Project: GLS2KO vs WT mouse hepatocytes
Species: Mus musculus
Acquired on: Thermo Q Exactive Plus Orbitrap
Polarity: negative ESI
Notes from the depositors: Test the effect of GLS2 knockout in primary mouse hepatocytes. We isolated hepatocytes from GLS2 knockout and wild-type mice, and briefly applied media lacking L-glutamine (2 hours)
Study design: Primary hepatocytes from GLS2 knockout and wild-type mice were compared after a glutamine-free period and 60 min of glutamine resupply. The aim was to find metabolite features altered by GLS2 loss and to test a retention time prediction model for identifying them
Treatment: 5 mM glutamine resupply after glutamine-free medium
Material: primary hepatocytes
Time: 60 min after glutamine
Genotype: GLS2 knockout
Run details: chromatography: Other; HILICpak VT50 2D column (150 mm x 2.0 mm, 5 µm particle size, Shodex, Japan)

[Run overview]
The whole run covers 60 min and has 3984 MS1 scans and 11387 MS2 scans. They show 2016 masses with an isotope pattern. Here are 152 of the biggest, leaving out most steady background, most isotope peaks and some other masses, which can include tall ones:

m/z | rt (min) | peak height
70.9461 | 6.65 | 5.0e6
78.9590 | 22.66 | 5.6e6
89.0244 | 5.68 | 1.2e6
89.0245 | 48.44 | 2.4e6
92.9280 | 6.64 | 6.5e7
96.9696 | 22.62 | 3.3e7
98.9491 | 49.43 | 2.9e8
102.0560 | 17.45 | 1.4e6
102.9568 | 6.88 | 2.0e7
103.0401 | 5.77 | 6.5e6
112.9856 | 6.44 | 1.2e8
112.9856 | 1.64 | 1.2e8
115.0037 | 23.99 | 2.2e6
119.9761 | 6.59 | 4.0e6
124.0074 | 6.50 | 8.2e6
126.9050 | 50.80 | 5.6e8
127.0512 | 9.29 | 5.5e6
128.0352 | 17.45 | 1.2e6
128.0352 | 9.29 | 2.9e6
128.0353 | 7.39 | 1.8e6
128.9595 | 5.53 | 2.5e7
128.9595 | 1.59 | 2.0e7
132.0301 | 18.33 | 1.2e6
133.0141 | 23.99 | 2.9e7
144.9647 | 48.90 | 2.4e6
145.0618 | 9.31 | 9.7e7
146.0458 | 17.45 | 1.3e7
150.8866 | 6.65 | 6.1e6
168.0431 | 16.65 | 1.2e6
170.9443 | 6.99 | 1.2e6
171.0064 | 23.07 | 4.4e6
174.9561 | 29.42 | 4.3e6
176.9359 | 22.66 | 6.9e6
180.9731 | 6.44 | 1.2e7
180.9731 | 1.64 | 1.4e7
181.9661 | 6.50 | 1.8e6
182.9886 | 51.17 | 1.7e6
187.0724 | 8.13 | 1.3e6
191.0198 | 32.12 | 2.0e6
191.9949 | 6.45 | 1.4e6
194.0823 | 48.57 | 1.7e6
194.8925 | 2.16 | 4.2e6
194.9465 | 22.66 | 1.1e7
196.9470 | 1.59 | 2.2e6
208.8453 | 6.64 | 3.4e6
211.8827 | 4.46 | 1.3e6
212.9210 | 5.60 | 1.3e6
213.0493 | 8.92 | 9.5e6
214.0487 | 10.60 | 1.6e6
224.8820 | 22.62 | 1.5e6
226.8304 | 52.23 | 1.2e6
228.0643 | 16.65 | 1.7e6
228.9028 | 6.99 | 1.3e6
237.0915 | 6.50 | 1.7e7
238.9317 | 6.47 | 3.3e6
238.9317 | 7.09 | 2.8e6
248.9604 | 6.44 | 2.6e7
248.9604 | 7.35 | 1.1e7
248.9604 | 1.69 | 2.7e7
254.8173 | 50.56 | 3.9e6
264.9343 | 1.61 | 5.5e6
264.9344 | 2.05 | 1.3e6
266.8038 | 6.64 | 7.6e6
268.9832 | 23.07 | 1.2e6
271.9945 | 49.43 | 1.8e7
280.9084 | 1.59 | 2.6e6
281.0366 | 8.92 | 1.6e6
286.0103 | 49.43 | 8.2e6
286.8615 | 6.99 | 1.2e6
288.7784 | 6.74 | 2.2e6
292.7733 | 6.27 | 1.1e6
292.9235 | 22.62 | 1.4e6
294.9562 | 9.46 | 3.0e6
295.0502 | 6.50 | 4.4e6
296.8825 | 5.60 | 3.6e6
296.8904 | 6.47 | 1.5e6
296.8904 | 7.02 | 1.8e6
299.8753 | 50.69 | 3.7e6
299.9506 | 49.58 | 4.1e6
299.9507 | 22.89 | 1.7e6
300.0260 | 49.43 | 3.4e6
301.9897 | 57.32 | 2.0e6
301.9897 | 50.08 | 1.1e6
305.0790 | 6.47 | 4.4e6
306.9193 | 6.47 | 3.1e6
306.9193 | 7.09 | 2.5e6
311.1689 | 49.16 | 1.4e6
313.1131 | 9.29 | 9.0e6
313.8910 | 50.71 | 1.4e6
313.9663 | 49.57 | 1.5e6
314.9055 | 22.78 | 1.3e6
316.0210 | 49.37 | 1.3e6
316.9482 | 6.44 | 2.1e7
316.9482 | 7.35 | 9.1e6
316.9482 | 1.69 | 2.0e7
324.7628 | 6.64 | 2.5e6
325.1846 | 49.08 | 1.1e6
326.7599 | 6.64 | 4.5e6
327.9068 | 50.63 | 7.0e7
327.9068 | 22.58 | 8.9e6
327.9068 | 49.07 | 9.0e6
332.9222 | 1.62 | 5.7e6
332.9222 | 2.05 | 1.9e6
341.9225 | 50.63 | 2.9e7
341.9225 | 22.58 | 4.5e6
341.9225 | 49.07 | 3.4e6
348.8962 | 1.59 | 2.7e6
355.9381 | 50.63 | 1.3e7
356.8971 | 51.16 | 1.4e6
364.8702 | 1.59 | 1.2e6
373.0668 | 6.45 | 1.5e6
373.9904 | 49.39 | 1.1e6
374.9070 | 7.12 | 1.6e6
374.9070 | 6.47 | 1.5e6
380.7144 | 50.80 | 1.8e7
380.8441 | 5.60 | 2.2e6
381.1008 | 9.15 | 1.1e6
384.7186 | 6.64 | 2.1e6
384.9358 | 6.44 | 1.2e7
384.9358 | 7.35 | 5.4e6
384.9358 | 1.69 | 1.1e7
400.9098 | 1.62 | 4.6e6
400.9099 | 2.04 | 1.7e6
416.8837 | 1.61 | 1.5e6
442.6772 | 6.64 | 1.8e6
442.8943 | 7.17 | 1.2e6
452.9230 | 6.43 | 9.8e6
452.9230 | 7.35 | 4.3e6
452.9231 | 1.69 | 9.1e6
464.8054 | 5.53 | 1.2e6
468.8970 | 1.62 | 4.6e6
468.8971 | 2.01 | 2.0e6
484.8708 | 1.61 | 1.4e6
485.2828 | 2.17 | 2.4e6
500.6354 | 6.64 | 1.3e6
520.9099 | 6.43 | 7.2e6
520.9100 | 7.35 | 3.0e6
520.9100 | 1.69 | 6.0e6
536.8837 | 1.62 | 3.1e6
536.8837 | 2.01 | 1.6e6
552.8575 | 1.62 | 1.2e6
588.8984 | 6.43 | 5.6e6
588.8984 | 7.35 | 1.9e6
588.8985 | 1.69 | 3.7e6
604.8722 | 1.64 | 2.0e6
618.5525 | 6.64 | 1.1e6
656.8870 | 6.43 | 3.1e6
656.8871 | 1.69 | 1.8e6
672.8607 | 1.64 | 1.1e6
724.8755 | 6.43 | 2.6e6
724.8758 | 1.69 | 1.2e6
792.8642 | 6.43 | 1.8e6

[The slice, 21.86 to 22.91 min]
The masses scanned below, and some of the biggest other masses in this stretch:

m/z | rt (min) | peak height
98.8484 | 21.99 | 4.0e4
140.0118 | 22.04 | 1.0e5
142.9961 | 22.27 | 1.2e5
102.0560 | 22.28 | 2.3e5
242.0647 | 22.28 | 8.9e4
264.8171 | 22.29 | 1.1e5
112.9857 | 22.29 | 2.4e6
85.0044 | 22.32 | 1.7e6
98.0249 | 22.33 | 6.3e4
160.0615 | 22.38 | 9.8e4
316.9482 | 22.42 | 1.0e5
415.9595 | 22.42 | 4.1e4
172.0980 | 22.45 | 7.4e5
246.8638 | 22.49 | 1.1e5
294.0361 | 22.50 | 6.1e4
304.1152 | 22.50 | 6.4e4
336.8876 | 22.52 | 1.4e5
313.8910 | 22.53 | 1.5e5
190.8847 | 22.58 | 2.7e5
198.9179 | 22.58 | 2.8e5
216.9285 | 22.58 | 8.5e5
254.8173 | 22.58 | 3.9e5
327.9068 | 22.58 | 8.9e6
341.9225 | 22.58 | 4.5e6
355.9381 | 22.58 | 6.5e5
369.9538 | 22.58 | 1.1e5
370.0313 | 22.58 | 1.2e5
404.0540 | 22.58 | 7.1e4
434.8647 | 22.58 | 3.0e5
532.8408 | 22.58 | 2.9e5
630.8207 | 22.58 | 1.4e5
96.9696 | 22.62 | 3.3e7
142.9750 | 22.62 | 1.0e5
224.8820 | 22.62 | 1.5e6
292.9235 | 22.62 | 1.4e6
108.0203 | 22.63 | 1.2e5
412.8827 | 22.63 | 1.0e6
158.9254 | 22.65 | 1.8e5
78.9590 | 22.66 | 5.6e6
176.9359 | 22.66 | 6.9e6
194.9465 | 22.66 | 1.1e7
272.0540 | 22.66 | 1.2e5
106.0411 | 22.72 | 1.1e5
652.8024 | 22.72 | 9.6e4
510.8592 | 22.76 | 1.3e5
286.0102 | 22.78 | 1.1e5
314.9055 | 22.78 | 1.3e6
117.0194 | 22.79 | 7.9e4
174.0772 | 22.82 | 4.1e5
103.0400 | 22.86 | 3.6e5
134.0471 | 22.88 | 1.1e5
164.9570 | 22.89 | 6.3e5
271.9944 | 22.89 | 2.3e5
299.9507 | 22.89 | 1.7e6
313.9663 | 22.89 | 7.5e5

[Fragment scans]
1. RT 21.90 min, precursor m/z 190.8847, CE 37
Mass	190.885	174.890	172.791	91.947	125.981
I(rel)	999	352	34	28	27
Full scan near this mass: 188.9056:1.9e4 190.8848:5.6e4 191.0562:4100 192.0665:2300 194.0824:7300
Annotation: Reads as inorganic or metal-containing ion. (p = 0.65)

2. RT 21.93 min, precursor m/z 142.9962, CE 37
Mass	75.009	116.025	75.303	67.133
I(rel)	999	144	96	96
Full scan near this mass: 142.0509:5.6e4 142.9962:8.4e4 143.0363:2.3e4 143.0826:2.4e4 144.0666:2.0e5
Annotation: Ion formula probably C3H4NaO5-. Another ion of the same compound would help confirm this. (p = 0.72).
Peaks:
  75.009 = C2H3O3- (CHNaO2 lost)

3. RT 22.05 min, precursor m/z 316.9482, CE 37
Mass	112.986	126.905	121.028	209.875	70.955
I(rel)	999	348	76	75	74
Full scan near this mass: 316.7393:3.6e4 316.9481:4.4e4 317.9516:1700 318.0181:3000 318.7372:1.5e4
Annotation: Reads as inorganic or metal-containing ion. (p = 0.65)

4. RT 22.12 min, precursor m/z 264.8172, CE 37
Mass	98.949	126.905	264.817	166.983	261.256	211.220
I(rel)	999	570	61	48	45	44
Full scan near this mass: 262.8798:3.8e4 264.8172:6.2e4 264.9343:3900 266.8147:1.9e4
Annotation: Reads as inorganic or metal-containing ion. (p = 0.65)

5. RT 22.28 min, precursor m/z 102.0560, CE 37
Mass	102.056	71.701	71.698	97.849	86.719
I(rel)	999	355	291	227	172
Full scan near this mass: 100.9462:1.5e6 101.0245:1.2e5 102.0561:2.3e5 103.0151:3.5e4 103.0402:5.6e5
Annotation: Composition C4H8NO2-; not identified further. This scan alone may not settle the call.

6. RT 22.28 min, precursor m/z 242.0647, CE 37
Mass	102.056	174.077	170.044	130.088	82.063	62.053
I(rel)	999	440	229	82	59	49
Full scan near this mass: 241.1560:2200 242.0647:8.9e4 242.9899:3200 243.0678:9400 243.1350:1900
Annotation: No confident formula. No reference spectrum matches.

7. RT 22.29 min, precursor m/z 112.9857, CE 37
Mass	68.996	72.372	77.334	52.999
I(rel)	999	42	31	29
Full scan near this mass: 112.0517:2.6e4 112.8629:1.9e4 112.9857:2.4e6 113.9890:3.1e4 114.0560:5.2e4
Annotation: Ion C2F3O2-, likely [M-H]- of C2HF3O2; structure open. (p = 0.92). Likely class: Carboxylic acids and derivatives. This scan alone may not settle the call.
Peaks:
  68.996 = CF3- (CO2 lost)
Ranked candidates for C2HF3O2 [M-H]-:
  Trifluoroacetic acid, O=C(O)C(F)(F)F: 0.44
  2,2-difluoro-2-hydroxyacetyl fluoride, O=C(F)C(O)(F)F: 0.13
  fluoro 2,2-difluoroacetate, O=C(OF)C(F)F: 0.03
  something else: 0.40

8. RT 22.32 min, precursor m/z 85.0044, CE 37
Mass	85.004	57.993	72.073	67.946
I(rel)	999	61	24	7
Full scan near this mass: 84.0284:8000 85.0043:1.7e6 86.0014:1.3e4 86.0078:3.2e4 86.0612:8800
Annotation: Ion C2HN2O2-, likely [M-H]- of C2H2N2O2; structure open. (p = 0.92).
Peaks:
  85.004 = C2HN2O2- precursor
  57.993 = CNO2- (HCN lost)

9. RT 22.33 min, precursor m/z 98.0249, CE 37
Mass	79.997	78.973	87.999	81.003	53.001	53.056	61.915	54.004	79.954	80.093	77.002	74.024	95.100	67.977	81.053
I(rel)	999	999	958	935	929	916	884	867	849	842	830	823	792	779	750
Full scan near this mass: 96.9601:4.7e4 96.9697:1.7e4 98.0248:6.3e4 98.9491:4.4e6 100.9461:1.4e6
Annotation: Ion formula probably C4H4NO2-. Much of the strong signal is not assigned to this ion.

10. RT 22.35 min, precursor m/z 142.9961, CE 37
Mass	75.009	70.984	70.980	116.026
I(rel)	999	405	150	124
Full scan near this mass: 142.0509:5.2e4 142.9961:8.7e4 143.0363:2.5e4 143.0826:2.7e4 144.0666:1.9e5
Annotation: Ion formula probably C3H4NaO5-. Another ion of the same compound would help confirm this. (p = 0.52).
Peaks:
  75.009 = C2H3O3- (CHNaO2 lost)

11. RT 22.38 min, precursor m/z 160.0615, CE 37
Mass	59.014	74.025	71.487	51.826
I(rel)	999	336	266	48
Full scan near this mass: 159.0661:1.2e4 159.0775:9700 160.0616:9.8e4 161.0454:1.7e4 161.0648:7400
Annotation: Composition C6H10NO4-; not identified further. (p = 1.00).
Peaks:
  74.025 = C2H4NO2- (C4H6O2 lost)
  59.014 = C2H3O2-

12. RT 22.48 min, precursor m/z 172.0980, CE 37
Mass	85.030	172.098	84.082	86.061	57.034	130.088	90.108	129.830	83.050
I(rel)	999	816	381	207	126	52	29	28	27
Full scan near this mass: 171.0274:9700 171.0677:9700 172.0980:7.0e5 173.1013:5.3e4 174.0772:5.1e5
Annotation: Composition C8H14NO3-; not identified further. (p = 1.00).
Peaks:
  172.098 = C8H14NO3- precursor
  130.088 = C6H12NO2- (C2H2O lost)
  86.061 = C4H8NO- (C4H6O2 lost)
  85.030 = C4H5O2- (C4H9NO lost)
  84.082 = C5H10N- (C3H4O3 lost)
  57.034 = C3H5O-

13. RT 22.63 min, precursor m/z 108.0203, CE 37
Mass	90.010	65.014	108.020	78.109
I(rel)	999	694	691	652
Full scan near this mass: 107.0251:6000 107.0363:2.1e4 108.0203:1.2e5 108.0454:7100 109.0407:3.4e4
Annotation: Ion C4H2N3O-, likely [M-H]- of C4H3N3O; structure open. (p = 0.90).
Peaks:
  108.020 = C4H2N3O- precursor
  90.010 = C4N3- (H2O lost)
  65.014 = C3HN2- (HNCO lost)

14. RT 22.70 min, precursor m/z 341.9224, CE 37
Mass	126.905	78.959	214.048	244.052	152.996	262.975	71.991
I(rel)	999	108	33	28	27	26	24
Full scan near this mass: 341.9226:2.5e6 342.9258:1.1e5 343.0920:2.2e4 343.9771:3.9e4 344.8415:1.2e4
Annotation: Reads as inorganic or metal-containing ion. (p = 0.65)

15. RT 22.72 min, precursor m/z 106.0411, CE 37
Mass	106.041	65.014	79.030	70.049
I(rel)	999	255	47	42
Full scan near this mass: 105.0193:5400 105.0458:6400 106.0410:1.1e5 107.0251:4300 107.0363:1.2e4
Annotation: Composition C5H4N3-; not identified further. (p = 0.99).
Peaks:
  106.041 = C5H4N3- precursor
  79.030 = C4H3N2- (HCN lost)
  65.014 = C3HN2- (C2H3N lost)

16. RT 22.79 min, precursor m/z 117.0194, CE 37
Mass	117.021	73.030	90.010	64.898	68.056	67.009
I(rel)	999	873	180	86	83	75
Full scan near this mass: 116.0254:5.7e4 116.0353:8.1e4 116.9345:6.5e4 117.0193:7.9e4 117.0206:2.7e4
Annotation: Ion C4H5O4-, likely [M-H]- of C4H6O4; structure open. (p = 0.95).
Peaks:
  117.021 = C4H5O4- precursor
  73.030 = C3H5O2- (CO2 lost)
Ranked candidates for C4H6O4 [M-H]-:
  Succinic acid, O=C(O)CCC(=O)O: 0.36
  2-(2-hydroxyoxiran-2-yl)acetic acid, O=C(O)CC1(O)CO1: 0.07
  CC(O)C(=O)C(=O)O: 0.05
  something else: 0.52

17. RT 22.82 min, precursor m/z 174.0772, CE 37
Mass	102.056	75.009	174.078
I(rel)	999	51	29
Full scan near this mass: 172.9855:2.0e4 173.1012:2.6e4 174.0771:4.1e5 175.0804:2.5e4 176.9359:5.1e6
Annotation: Ion C7H12NO4-, likely [M-H]- of C7H13NO4; structure open. (p = 0.98). Likely class: Carboxylic acids and derivatives.
Peaks:
  174.078 = C7H12NO4- precursor
  102.056 = C4H8NO2- (C3H4O2 lost)
  75.009 = C2H3O3- (C5H9NO lost)

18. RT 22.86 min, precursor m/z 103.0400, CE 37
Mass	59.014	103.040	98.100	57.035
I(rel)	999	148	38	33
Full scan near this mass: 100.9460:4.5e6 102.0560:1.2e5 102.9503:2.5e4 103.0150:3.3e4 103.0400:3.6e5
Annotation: Composition C4H7O3-; not identified further. (p = 1.00).
Peaks:
  103.040 = C4H7O3- precursor
  59.014 = C2H3O2- (C2H4O lost)

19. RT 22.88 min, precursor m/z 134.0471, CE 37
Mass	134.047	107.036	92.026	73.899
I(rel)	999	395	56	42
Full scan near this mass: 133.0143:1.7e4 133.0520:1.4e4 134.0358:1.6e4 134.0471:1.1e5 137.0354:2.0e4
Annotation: Composition C5H4N5-; not identified further. (p = 1.00).
Peaks:
  134.047 = C5H4N5- precursor
  107.036 = C4H3N4- (HCN lost)
  92.026 = C4H2N3- (CH2N2 lost)

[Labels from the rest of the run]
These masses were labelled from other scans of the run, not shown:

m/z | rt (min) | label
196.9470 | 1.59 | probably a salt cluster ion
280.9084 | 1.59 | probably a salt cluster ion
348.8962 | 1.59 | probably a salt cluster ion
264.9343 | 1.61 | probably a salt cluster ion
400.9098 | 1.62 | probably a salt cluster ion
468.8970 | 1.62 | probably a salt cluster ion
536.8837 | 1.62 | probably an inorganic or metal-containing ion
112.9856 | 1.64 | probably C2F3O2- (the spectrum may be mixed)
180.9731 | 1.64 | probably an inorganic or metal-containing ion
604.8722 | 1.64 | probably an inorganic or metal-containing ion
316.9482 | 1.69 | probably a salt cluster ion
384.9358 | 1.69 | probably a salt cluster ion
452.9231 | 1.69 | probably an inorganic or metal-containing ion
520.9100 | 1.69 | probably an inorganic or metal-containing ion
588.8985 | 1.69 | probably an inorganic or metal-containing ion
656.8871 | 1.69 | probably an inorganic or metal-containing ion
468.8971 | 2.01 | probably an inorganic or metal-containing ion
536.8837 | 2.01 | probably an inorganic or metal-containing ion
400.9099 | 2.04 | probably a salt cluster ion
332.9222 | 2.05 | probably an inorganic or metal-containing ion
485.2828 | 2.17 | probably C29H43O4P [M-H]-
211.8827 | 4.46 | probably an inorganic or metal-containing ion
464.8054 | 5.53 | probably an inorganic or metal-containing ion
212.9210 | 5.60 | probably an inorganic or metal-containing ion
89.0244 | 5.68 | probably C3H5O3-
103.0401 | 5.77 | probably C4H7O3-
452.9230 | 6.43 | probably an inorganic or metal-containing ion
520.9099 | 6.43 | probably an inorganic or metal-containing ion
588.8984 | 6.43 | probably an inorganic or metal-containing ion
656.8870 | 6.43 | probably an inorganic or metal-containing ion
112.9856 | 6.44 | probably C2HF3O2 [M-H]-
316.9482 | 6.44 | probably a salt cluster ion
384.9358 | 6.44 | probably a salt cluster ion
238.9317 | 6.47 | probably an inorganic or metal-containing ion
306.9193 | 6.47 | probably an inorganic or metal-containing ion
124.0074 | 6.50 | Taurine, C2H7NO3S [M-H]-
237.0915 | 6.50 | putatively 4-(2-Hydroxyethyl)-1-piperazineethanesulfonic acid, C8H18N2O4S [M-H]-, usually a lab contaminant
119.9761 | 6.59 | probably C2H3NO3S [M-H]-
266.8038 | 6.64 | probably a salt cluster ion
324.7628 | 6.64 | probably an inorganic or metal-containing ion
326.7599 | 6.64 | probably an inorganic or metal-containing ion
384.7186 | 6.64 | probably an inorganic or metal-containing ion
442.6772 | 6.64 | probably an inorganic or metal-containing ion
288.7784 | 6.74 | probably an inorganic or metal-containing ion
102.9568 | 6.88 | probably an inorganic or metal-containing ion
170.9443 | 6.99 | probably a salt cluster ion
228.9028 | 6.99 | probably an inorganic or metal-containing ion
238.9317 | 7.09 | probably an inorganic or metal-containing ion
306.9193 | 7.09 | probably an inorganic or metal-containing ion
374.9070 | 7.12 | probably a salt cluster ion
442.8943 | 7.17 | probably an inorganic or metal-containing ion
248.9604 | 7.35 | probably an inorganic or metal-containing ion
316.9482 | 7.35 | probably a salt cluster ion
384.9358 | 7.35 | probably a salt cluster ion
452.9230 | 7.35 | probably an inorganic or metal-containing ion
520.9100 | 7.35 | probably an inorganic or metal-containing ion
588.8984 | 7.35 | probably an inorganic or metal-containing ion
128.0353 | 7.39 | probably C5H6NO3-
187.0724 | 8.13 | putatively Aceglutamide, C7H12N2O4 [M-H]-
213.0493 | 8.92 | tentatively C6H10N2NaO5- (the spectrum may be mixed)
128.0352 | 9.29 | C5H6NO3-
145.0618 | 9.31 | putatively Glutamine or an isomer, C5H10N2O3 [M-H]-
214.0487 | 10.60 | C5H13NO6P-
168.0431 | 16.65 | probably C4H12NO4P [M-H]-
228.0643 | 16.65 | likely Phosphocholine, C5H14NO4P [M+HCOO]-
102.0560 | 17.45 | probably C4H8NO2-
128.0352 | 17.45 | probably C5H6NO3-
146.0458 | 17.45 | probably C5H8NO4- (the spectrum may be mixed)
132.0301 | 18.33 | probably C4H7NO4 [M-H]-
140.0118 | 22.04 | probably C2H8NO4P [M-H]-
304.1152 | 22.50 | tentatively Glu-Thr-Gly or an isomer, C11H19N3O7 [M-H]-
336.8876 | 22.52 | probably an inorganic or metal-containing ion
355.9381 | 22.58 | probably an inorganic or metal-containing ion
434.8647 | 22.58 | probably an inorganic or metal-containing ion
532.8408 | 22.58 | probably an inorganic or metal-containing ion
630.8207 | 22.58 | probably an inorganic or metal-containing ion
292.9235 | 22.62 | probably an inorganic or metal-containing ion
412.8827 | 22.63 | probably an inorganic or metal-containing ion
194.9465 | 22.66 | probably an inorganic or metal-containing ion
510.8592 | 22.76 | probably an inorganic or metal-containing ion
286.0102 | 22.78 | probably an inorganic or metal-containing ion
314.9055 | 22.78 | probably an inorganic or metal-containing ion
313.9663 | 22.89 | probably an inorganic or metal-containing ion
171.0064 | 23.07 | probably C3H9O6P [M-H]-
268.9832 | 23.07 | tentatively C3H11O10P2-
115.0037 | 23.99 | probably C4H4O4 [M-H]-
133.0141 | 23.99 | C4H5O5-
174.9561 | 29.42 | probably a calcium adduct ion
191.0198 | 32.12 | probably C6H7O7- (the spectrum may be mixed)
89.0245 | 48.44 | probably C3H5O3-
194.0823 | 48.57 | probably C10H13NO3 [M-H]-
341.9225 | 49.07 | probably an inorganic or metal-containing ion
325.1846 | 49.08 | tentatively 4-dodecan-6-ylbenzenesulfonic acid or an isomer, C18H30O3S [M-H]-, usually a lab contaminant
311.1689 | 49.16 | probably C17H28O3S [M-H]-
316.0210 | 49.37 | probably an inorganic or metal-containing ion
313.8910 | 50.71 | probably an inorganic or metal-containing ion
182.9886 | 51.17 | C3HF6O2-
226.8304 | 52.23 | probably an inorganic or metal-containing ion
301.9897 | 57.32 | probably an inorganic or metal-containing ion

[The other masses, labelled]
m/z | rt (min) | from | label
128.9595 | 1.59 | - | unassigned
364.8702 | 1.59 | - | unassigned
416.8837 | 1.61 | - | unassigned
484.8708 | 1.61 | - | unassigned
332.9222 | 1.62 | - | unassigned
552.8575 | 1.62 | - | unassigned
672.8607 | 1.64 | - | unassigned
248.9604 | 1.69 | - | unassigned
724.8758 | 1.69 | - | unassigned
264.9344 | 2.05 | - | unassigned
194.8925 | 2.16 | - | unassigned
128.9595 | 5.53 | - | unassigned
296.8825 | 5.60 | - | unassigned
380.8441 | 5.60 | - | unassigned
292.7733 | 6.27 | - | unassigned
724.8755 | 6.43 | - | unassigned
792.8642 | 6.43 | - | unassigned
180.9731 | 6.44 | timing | probably [M-H+HCOONa]- of the molecule that gives 112.9856 (C2HF3O2)
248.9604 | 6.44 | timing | probably [2M+Na-2H]- of the molecule that gives 112.9856 (C2HF3O2)
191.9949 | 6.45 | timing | probably [M-H+HCOONa]- of the molecule that gives 124.0074 (Taurine)
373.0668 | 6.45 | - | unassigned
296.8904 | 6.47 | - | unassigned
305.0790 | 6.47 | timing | probably [M-H+HCOONa]- of the molecule that gives 237.0915 (C8H18N2O4S), usually a lab contaminant
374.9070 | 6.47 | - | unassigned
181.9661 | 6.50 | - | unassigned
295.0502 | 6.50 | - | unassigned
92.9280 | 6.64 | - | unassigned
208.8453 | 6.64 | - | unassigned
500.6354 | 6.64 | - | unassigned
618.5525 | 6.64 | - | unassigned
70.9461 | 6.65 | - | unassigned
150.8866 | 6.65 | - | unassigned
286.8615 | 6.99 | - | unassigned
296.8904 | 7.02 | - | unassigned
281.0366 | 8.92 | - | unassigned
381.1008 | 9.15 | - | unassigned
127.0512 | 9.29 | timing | probably [M-H-H2O]- of the molecule that gives 145.0618 (putatively Glutamine or an isomer)
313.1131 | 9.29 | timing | probably [2M+Na-2H]- of the molecule that gives 145.0618 (putatively Glutamine or an isomer)
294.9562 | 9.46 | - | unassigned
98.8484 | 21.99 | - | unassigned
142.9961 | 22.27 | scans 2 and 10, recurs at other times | tentatively C3H4NaO5- (perhaps background, or a peak's tail)
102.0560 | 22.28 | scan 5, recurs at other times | probably C4H8NO2- (perhaps background, or a peak's tail)
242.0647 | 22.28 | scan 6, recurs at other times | unassigned (perhaps background, or a peak's tail)
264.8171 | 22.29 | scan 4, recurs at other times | probably an inorganic or metal-containing ion (perhaps background, or a peak's tail)
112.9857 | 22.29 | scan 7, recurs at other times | probably C2HF3O2 [M-H]- (perhaps background, or a peak's tail)
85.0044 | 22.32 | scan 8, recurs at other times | probably C2H2N2O2 [M-H]- (perhaps background, or a peak's tail)
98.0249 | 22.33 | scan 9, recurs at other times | tentatively C4H4NO2- (the spectrum may be mixed) (perhaps background, or a peak's tail)
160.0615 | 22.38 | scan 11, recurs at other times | C6H10NO4- (perhaps background, or a peak's tail)
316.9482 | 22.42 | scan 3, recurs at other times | probably an inorganic or metal-containing ion (perhaps background, or a peak's tail)
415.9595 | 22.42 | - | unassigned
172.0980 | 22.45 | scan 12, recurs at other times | C8H14NO3- (perhaps background, or a peak's tail)
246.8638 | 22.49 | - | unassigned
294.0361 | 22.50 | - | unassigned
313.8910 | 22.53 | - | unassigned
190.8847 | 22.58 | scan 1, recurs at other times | probably an inorganic or metal-containing ion (perhaps background, or a peak's tail)
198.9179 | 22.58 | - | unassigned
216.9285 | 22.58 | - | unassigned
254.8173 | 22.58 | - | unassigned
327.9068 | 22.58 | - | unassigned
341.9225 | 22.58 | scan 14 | probably an inorganic or metal-containing ion
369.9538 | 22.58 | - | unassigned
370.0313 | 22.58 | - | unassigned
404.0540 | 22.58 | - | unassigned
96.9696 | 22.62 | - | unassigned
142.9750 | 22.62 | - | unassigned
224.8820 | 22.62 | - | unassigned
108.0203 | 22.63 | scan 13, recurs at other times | probably C4H3N3O [M-H]- (perhaps background, or a peak's tail)
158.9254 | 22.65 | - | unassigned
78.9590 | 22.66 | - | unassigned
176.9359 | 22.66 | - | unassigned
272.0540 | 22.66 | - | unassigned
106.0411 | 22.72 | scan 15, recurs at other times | C5H4N3- (perhaps background, or a peak's tail)
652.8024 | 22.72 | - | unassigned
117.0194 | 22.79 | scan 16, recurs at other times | probably C4H6O4 [M-H]- (perhaps background, or a peak's tail)
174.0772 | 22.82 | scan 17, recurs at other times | probably C7H13NO4 [M-H]- (perhaps background, or a peak's tail)
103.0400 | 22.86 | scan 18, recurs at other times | C4H7O3- (perhaps background, or a peak's tail)
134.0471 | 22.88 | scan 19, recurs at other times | C5H4N5- (perhaps background, or a peak's tail)
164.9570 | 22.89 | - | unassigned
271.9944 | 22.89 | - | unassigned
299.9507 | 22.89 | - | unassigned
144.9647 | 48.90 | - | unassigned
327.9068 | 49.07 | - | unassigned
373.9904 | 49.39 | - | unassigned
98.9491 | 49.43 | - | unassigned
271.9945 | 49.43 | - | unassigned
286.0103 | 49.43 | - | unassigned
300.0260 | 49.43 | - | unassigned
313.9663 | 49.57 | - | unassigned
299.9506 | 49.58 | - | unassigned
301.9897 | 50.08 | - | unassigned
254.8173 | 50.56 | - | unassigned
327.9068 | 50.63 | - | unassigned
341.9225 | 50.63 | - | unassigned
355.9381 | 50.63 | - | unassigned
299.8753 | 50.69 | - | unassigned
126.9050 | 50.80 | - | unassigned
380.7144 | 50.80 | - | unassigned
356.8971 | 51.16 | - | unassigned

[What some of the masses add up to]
- At 6.44 min, 3 masses probably come from one molecule, C2HF3O2: 112.9856 [M-H]-, 180.9731 [M-H+HCOONa]- and 248.9604 [2M+Na-2H]-.
- At 6.50 min, 2 masses probably come from one molecule, putatively 4-(2-Hydroxyethyl)-1-piperazineethanesulfonic acid (C8H18N2O4S), usually a lab contaminant: 237.0915 [M-H]- and 305.0790 [M-H+HCOONa]-.
- At 6.50 min, 2 masses probably come from one molecule, Taurine (C2H7NO3S): 124.0074 [M-H]- and 191.9949 [M-H+HCOONa]-.
- At 9.31 min, 3 masses probably come from one molecule, putatively Glutamine or an isomer (C5H10N2O3): 145.0618 [M-H]-, 127.0512 [M-H-H2O]- and 313.1131 [2M+Na-2H]-.